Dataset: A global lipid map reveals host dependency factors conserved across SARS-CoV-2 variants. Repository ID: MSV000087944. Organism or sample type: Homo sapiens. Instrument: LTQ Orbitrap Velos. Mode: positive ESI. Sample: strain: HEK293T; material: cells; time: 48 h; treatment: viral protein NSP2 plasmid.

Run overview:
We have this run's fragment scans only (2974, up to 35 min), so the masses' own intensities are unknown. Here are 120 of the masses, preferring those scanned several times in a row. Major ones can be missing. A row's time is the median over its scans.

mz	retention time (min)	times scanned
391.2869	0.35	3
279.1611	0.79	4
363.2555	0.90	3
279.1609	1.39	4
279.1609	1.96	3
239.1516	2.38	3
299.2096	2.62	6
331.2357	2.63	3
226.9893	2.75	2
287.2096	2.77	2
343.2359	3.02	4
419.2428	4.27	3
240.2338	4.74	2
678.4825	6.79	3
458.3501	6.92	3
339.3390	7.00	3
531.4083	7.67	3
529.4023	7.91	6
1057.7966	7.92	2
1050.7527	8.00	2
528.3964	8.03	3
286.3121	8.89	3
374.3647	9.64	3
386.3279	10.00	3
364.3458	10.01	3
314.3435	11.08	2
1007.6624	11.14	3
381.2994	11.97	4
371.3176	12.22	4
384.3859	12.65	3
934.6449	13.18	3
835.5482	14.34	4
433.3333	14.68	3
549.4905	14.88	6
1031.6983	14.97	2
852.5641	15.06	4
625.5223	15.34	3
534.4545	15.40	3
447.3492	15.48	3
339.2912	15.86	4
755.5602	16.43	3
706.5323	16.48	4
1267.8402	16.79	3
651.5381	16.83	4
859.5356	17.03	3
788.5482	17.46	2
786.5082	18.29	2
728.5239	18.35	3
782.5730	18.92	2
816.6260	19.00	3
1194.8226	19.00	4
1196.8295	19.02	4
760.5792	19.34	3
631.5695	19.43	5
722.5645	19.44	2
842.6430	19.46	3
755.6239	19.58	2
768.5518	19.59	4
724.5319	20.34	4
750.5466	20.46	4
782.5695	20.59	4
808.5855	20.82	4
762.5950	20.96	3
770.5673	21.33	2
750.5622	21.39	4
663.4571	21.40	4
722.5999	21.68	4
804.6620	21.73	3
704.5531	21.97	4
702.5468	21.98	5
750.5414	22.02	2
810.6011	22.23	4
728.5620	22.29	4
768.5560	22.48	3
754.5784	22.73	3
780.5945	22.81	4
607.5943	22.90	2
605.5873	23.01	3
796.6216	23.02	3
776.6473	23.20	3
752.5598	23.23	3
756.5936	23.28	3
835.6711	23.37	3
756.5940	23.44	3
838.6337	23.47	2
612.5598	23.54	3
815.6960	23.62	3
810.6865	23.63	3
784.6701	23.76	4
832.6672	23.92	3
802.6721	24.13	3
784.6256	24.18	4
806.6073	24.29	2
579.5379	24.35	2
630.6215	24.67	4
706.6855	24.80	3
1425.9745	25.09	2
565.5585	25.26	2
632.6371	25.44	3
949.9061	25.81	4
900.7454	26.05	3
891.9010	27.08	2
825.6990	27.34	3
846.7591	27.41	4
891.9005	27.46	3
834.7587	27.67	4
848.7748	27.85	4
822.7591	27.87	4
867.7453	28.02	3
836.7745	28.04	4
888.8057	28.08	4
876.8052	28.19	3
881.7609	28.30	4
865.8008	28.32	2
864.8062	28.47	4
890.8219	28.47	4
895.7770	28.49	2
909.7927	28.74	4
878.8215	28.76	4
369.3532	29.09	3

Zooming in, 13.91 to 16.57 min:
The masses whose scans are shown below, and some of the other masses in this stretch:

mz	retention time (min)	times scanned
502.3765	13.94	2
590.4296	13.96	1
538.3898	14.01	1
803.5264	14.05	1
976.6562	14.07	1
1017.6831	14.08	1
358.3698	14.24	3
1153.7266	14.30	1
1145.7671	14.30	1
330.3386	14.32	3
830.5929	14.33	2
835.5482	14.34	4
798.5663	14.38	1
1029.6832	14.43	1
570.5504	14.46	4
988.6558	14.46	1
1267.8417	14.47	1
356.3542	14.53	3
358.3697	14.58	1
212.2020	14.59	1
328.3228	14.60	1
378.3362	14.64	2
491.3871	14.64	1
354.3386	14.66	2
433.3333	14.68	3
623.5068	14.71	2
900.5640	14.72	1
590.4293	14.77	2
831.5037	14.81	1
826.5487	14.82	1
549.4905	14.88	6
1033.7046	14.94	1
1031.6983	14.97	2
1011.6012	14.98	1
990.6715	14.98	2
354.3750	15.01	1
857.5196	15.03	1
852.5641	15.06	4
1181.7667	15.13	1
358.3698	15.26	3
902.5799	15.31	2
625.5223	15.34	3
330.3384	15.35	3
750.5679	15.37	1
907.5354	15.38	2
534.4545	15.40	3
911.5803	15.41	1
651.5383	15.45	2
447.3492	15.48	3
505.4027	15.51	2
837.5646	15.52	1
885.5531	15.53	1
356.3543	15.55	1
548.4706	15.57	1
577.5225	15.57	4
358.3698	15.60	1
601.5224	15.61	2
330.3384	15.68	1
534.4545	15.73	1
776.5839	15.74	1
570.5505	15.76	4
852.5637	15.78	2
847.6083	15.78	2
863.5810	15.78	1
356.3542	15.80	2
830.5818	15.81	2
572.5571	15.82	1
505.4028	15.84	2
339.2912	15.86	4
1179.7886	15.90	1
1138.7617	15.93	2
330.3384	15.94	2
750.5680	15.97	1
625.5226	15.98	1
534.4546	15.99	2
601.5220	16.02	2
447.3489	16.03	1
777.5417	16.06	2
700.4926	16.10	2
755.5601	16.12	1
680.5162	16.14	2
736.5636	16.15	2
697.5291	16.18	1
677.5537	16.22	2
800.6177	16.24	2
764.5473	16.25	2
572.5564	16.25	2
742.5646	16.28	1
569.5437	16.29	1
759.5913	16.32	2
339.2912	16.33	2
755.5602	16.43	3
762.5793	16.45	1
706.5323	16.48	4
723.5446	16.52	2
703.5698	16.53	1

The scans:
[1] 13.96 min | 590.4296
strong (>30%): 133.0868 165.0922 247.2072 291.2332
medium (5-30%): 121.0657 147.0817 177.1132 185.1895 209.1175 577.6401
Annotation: Tentatively CCCCCCCCCc1ccc(OCCOCCOCCOCCOCCOCCOCCOCCO)cc1 or a related isomer (C31H56O9, [M+NH4]+). Estimated probability 0.52.
Annotated peaks:
- m/z 291.2332 C19H31O2+
- m/z 247.2072 C17H27O+
- m/z 209.1175 C12H17O3+
- m/z 165.0922 C10H13O2+
- m/z 147.0817 C10H11O+
- m/z 121.0657 C8H9O+
Candidates for C31H56O9 [M+NH4]+, with the chance of each:
- CCCCCCCCCc1ccc(OCCOCCOCCOCCOCCOCCOCCOCCO)cc1 0.34
- CCC(C)CCC(CC)c1ccc(OCCOCCOCCOCCOCCOCCOCCOCCO)cc1 0.04
- CCCCCCC(C)(C)c1ccc(OCCOCCOCCOCCOCCOCCOCCOCCO)cc1 0.04
- CCCCC(CCCC)c1ccc(OCCOCCOCCOCCOCCOCCOCCOCCO)cc1 0.03
- something else 0.55

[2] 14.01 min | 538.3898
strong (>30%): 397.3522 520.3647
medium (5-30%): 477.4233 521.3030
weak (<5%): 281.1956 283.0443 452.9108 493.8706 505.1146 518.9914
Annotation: Composition C27H57NO7P+; not identified further. This scan alone may not settle the call. Some main peaks are unassigned, so the spectrum may be mixed.

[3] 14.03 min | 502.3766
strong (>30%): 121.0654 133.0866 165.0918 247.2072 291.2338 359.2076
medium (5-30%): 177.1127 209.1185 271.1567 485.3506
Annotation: Tentatively CCCCCCCCCc1ccc(OCCOCCOCCOCCOCCOCCO)cc1 or a related isomer (C27H48O7, [M+NH4]+). Estimated probability 0.51. Class: Benzene and substituted derivatives.
Annotated peaks:
- m/z 485.3506 C27H49O7+
- m/z 359.2076 C18H31O7+
- m/z 247.2072 C17H27O+
- m/z 209.1185 C12H17O3+
- m/z 165.0918 C10H13O2+
- m/z 121.0654 C8H9O+
Candidates for C27H48O7 [M+NH4]+, with the chance of each:
- CCCCCCCCCc1ccc(OCCOCCOCCOCCOCCOCCO)cc1 0.37
- CCCCCCC(C)(C)c1ccc(OCCOCCOCCOCCOCCOCCO)cc1 0.29
- CCC(C)CCC(CC)c1ccc(OCCOCCOCCOCCOCCOCCO)cc1 0.04
- something else 0.30

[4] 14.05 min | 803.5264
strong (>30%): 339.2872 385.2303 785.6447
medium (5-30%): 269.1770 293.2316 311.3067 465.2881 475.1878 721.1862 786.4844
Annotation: Ion formula probably C46H76O9P+. This scan alone may not settle the call.

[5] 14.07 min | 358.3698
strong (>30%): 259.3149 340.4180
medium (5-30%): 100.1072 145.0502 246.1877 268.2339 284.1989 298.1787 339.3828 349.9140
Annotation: Ion formula probably C22H48NO2+. Some main peaks are unassigned, so the spectrum may be mixed.

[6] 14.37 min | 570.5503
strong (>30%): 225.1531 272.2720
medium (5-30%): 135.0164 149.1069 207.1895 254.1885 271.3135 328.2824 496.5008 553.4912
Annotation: Candidate ion formulas, none certain: C35H72NO4+, score 0.23.

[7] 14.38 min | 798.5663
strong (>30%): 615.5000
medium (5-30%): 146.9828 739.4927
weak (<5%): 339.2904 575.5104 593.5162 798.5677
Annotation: Ion C42H82NNaO9P+, likely [M+Na]+ of C42H82NO9P; structure open. Estimated probability 0.76.
Annotated peaks:
- m/z 798.5677 C42H82NNaO9P+ (precursor)
- m/z 739.4927 C39H73NaO9P+
- m/z 146.9828 C2H5NaO4P+

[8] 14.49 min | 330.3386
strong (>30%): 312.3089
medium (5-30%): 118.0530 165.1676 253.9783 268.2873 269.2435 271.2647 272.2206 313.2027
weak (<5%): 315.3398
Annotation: Ion formula probably C20H44NO2+. Some main peaks are unassigned, so the spectrum may be mixed.

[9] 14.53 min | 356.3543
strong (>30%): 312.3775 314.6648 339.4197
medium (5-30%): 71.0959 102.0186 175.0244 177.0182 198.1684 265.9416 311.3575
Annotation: Ion formula probably C22H46NO2+. Some main peaks are unassigned, so the spectrum may be mixed.

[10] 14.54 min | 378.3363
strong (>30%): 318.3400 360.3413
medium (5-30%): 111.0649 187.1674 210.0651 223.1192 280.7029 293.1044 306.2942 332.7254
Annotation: Composition C22H45NNaO2+; not identified further. This ion alone may not settle the call. Some main peaks are unassigned, so the spectrum may be mixed.

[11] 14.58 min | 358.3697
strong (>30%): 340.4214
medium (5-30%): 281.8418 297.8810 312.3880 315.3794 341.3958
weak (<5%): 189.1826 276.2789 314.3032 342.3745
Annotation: Ion formula probably C22H48NO2+. This scan alone may not settle the call. Some main peaks are unassigned, so the spectrum may be mixed.

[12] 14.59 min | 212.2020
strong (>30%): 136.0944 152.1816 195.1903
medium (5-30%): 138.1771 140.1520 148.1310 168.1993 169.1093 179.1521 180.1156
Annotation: Ion formula probably C13H26NO+. Some main peaks are unassigned, so the spectrum may be mixed.

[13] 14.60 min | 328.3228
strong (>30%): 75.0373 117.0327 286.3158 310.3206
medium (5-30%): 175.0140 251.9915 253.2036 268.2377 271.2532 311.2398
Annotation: Ion formula probably C20H42NO2+. Some main peaks are unassigned, so the spectrum may be mixed.

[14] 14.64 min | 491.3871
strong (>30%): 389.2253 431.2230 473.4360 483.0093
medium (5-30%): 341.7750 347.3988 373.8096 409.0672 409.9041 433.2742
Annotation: Composition C29H51N2O4+; not identified further. This scan alone may not settle the call. Some main peaks are unassigned, so the spectrum may be mixed.

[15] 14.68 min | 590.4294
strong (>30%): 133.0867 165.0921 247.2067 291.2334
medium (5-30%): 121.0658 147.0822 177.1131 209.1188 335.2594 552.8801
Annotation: Tentatively CCCCCCCCCc1ccc(OCCOCCOCCOCCOCCOCCOCCOCCO)cc1 or a related isomer (C31H56O9, [M+NH4]+). Estimated probability 0.52.
Annotated peaks:
- m/z 291.2334 C19H31O2+
- m/z 247.2067 C17H27O+
- m/z 209.1188 C12H17O3+
- m/z 165.0921 C10H13O2+
- m/z 147.0822 C10H11O+
- m/z 121.0658 C8H9O+
Candidates for C31H56O9 [M+NH4]+, with the chance of each:
- CCCCCCCCCc1ccc(OCCOCCOCCOCCOCCOCCOCCOCCO)cc1 0.33
- CCC(C)CCC(CC)c1ccc(OCCOCCOCCOCCOCCOCCOCCOCCO)cc1 0.04
- CCCCCCC(C)(C)c1ccc(OCCOCCOCCOCCOCCOCCOCCOCCO)cc1 0.04
- CCCCC(CCCC)c1ccc(OCCOCCOCCOCCOCCOCCOCCOCCO)cc1 0.03
- something else 0.56

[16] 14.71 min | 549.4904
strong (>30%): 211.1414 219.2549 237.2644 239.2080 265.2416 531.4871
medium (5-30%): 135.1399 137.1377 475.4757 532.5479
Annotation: Composition C35H65O4+; not identified further. This scan alone may not settle the call. Some main peaks are unassigned, so the spectrum may be mixed.

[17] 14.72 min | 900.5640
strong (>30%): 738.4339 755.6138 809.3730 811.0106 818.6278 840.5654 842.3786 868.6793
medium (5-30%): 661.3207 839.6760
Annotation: Ion formula probably C47H83NO13P+. This scan alone may not settle the call. Some main peaks are unassigned, so the spectrum may be mixed.

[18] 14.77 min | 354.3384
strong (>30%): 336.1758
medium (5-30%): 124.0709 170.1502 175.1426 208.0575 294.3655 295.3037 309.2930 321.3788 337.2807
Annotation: Ion formula probably C22H44NO2+. Some main peaks are unassigned, so the spectrum may be mixed.

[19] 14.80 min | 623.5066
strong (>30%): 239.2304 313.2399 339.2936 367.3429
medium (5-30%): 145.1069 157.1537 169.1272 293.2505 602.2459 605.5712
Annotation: Ion formula probably C41H67O4+. Some main peaks are unassigned, so the spectrum may be mixed.

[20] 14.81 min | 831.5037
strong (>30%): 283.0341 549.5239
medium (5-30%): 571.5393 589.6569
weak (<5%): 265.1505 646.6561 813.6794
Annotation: Composition C41H77NaO13P+; not identified further. This scan alone may not settle the call.

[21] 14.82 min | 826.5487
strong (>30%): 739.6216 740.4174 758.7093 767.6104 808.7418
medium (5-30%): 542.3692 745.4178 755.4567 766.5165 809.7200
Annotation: Ion formula probably C41H81NO13P+. This ion alone may not settle the call. Some main peaks are unassigned, so the spectrum may be mixed.

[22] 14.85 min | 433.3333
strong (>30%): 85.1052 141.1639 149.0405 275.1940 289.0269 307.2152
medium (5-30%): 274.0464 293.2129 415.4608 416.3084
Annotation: Ion formula probably C27H45O4+. Some main peaks are unassigned, so the spectrum may be mixed.

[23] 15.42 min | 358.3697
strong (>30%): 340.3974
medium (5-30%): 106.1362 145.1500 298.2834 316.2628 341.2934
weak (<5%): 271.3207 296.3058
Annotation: Ion formula probably C22H48NO2+.

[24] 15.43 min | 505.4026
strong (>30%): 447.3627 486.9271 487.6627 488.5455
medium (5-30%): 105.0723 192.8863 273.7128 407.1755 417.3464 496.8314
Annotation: Ion formula probably C30H53N2O4+. This scan alone may not settle the call. Some main peaks are unassigned, so the spectrum may be mixed.

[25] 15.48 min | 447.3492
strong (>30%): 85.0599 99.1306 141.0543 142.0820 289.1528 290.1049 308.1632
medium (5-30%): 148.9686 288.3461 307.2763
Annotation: Ion formula probably C28H47O4+. This scan alone may not settle the call. Some main peaks are unassigned, so the spectrum may be mixed.

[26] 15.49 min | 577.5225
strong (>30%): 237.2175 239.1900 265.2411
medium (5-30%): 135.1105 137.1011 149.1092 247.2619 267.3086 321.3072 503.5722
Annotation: Composition C37H69O4+; not identified further. This scan alone may not settle the call. Some main peaks are unassigned, so the spectrum may be mixed.

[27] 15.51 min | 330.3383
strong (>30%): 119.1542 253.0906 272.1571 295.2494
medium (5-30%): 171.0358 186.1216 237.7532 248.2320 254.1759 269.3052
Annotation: Ion formula probably C20H44NO2+. Some main peaks are unassigned, so the spectrum may be mixed.

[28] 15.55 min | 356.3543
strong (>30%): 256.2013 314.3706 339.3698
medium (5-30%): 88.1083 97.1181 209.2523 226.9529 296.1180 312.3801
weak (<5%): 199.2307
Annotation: Ion formula probably C22H46NO2+.

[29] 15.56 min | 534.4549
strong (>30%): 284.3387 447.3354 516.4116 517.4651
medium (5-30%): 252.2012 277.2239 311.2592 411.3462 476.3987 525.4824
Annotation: Ion formula probably C33H60NO4+. This scan alone may not settle the call. Some main peaks are unassigned, so the spectrum may be mixed.

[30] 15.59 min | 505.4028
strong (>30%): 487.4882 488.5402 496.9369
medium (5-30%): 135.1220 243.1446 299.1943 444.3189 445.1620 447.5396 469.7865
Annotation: Ion formula probably C30H53N2O4+. This scan alone may not settle the call. Some main peaks are unassigned, so the spectrum may be mixed.

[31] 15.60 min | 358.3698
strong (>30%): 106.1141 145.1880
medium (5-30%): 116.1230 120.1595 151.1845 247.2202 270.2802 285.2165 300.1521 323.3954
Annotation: Ion formula probably C22H48NO2+. Some main peaks are unassigned, so the spectrum may be mixed.

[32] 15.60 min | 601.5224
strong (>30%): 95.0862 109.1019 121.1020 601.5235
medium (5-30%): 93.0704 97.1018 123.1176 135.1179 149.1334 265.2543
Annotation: Ion C39H69O4+, likely [M+H-H2O]+ of C39H70O5; structure open. Estimated probability 0.83.
Annotated peaks:
- m/z 601.5235 C39H69O4+ (precursor)
- m/z 265.2543 C18H33O+
- m/z 149.1334 C11H17+
- m/z 135.1179 C10H15+
- m/z 123.1176 C9H15+
- m/z 121.1020 C9H13+
- m/z 109.1019 C8H13+
- m/z 97.1018 C7H13+
- m/z 95.0862 C7H11+
- m/z 93.0704 C7H9+

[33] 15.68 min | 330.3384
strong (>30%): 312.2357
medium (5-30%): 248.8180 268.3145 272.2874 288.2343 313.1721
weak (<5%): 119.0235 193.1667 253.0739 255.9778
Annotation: Ion formula probably C20H44NO2+. Some main peaks are unassigned, so the spectrum may be mixed.

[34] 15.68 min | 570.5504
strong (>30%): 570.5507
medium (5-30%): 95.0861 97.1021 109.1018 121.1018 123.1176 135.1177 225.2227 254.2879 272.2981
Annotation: Fragments with one fitting formula: 135.1177 C10H15+, 123.1176 C9H15+, 121.1018 C9H13+, 109.1018 C8H13+, 97.1021 C7H13+, 95.0861 C7H11+.

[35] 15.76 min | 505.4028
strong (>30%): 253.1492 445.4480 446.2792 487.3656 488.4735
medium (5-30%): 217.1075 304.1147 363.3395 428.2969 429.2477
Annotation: Ion formula probably C30H53N2O4+. This scan alone may not settle the call. Some main peaks are unassigned, so the spectrum may be mixed.

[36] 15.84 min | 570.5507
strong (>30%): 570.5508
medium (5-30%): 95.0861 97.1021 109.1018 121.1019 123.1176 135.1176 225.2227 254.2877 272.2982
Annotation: Fragments with one fitting formula: 135.1176 C10H15+, 123.1176 C9H15+, 121.1019 C9H13+, 109.1018 C8H13+, 97.1021 C7H13+, 95.0861 C7H11+.

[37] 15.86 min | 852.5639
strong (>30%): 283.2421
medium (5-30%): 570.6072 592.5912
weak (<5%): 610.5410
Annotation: Ion formula probably C43H83NO13P+. This scan alone may not settle the call.

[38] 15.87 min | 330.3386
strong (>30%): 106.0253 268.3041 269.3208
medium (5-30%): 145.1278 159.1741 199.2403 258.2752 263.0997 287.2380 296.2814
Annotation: Composition C20H44NO2+; not identified further. Some main peaks are unassigned, so the spectrum may be mixed.

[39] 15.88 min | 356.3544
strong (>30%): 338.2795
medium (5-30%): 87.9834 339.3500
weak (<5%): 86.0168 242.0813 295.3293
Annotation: Composition C22H46NO2+; not identified further. Some main peaks are unassigned, so the spectrum may be mixed.

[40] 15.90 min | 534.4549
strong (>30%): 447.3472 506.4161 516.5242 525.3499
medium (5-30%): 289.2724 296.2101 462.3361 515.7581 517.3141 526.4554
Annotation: Ion formula probably C33H60NO4+. Some main peaks are unassigned, so the spectrum may be mixed.

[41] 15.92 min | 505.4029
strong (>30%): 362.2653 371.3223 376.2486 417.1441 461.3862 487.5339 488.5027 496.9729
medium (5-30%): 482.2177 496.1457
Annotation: Ion formula probably C30H53N2O4+. This scan alone may not settle the call. Some main peaks are unassigned, so the spectrum may be mixed.

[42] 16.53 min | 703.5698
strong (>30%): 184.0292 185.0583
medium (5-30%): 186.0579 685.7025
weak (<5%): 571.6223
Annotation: Ion formula probably C47H75O4+. This scan alone may not settle the call.

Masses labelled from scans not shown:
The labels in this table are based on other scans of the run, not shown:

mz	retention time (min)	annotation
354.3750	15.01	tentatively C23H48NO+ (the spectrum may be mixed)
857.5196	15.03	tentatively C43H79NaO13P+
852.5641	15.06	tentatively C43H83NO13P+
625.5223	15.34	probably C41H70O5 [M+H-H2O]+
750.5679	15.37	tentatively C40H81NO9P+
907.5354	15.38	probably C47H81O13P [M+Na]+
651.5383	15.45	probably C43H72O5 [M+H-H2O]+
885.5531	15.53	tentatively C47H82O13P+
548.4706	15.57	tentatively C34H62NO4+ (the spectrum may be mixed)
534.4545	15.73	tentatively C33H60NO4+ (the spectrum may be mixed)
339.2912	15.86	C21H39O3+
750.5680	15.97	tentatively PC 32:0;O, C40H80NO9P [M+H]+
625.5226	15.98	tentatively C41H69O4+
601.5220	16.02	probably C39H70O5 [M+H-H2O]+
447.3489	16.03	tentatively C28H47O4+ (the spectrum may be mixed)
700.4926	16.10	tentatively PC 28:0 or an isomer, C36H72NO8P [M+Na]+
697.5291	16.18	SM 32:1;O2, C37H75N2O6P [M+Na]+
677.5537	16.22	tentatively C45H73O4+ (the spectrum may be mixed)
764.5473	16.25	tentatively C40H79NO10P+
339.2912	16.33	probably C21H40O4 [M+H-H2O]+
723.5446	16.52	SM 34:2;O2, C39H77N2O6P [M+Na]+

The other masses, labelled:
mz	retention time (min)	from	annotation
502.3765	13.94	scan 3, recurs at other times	tentatively CCCCCCCCCc1ccc(OCCOCCOCCOCCOCCOCCO)cc1 or an isomer, C27H48O7 [M+NH4]+, usually a lab contaminant (perhaps background, or a peak's tail)
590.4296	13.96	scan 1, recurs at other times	tentatively CCCCCCCCCc1ccc(OCCOCCOCCOCCOCCOCCOCCOCCO)cc1 or an isomer, C31H56O9 [M+NH4]+, usually a lab contaminant (perhaps background, or a peak's tail)
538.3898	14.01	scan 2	probably C27H57NO7P+ (the spectrum may be mixed)
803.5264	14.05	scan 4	tentatively C46H76O9P+
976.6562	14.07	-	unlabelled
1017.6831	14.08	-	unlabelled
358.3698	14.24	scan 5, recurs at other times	tentatively C22H48NO2+ (the spectrum may be mixed) (perhaps background, or a peak's tail)
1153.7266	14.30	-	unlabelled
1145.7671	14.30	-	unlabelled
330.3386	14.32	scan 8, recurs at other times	tentatively C20H44NO2+ (the spectrum may be mixed) (perhaps background, or a peak's tail)
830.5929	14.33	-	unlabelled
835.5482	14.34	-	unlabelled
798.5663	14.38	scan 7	probably C42H82NO9P [M+Na]+
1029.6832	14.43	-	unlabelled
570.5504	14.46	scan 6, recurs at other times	unlabelled (perhaps background, or a peak's tail)
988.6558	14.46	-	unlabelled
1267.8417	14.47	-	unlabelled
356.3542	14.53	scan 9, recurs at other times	tentatively C22H46NO2+ (the spectrum may be mixed) (perhaps background, or a peak's tail)
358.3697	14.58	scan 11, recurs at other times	tentatively C22H48NO2+ (the spectrum may be mixed) (perhaps background, or a peak's tail)
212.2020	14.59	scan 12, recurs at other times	tentatively C13H26NO+ (the spectrum may be mixed) (perhaps background, or a peak's tail)
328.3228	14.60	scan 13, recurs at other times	tentatively C20H42NO2+ (the spectrum may be mixed) (perhaps background, or a peak's tail)
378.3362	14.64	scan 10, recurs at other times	probably C22H45NNaO2+ (the spectrum may be mixed) (perhaps background, or a peak's tail)
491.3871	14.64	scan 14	probably C29H51N2O4+ (the spectrum may be mixed)
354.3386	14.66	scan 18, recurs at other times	tentatively C22H44NO2+ (the spectrum may be mixed) (perhaps background, or a peak's tail)
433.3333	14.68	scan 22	tentatively C27H45O4+ (the spectrum may be mixed)
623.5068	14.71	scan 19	tentatively C41H67O4+ (the spectrum may be mixed)
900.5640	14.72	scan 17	tentatively C47H83NO13P+ (the spectrum may be mixed)
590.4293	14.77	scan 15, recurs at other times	tentatively CCCCCCCCCc1ccc(OCCOCCOCCOCCOCCOCCOCCOCCO)cc1 or an isomer, C31H56O9 [M+NH4]+, usually a lab contaminant (perhaps background, or a peak's tail)
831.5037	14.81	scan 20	probably C41H77NaO13P+
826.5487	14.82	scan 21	tentatively C41H81NO13P+ (the spectrum may be mixed)
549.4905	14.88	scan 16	probably C35H65O4+ (the spectrum may be mixed)
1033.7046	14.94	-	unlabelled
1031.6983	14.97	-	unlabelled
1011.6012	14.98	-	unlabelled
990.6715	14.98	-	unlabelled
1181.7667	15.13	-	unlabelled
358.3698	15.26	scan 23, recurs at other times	tentatively C22H48NO2+ (perhaps background, or a peak's tail)
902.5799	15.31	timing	probably [M+NH4]+ of the molecule that gives 907.5354 (C47H81O13P)
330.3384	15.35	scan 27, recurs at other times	tentatively C20H44NO2+ (the spectrum may be mixed) (perhaps background, or a peak's tail)
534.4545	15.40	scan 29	tentatively C33H60NO4+ (the spectrum may be mixed)
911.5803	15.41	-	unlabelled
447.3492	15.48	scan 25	tentatively C28H47O4+ (the spectrum may be mixed)
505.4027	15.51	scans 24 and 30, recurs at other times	tentatively C30H53N2O4+ (the spectrum may be mixed) (perhaps background, or a peak's tail)
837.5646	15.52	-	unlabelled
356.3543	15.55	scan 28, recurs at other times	tentatively C22H46NO2+ (perhaps background, or a peak's tail)
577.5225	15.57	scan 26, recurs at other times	probably C37H69O4+ (the spectrum may be mixed) (perhaps background, or a peak's tail)
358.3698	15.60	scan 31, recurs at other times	tentatively C22H48NO2+ (the spectrum may be mixed) (perhaps background, or a peak's tail)
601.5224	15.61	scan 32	probably C39H70O5 [M+H-H2O]+
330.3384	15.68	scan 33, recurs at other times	tentatively C20H44NO2+ (the spectrum may be mixed) (perhaps background, or a peak's tail)
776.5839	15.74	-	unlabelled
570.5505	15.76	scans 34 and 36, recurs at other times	unlabelled (perhaps background, or a peak's tail)
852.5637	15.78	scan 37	tentatively C43H83NO13P+
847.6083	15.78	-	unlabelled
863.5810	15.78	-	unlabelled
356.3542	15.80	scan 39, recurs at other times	probably C22H46NO2+ (the spectrum may be mixed) (perhaps background, or a peak's tail)
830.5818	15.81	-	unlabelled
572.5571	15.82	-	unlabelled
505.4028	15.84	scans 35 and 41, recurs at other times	tentatively C30H53N2O4+ (the spectrum may be mixed) (perhaps background, or a peak's tail)
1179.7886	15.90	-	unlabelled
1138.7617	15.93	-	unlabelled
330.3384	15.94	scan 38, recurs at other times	probably C20H44NO2+ (the spectrum may be mixed) (perhaps background, or a peak's tail)
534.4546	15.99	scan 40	tentatively C33H60NO4+ (the spectrum may be mixed)
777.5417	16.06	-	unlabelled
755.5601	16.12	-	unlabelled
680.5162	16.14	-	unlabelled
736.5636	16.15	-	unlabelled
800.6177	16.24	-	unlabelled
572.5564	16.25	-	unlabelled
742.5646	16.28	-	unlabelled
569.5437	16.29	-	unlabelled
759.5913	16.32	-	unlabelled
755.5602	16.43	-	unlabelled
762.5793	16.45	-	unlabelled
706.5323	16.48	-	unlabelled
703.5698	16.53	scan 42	tentatively C47H75O4+

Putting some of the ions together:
- At 15.38 min, 2 masses probably come from one molecule, C47H81O13P: 907.5354 [M+Na]+ and 902.5799 [M+NH4]+.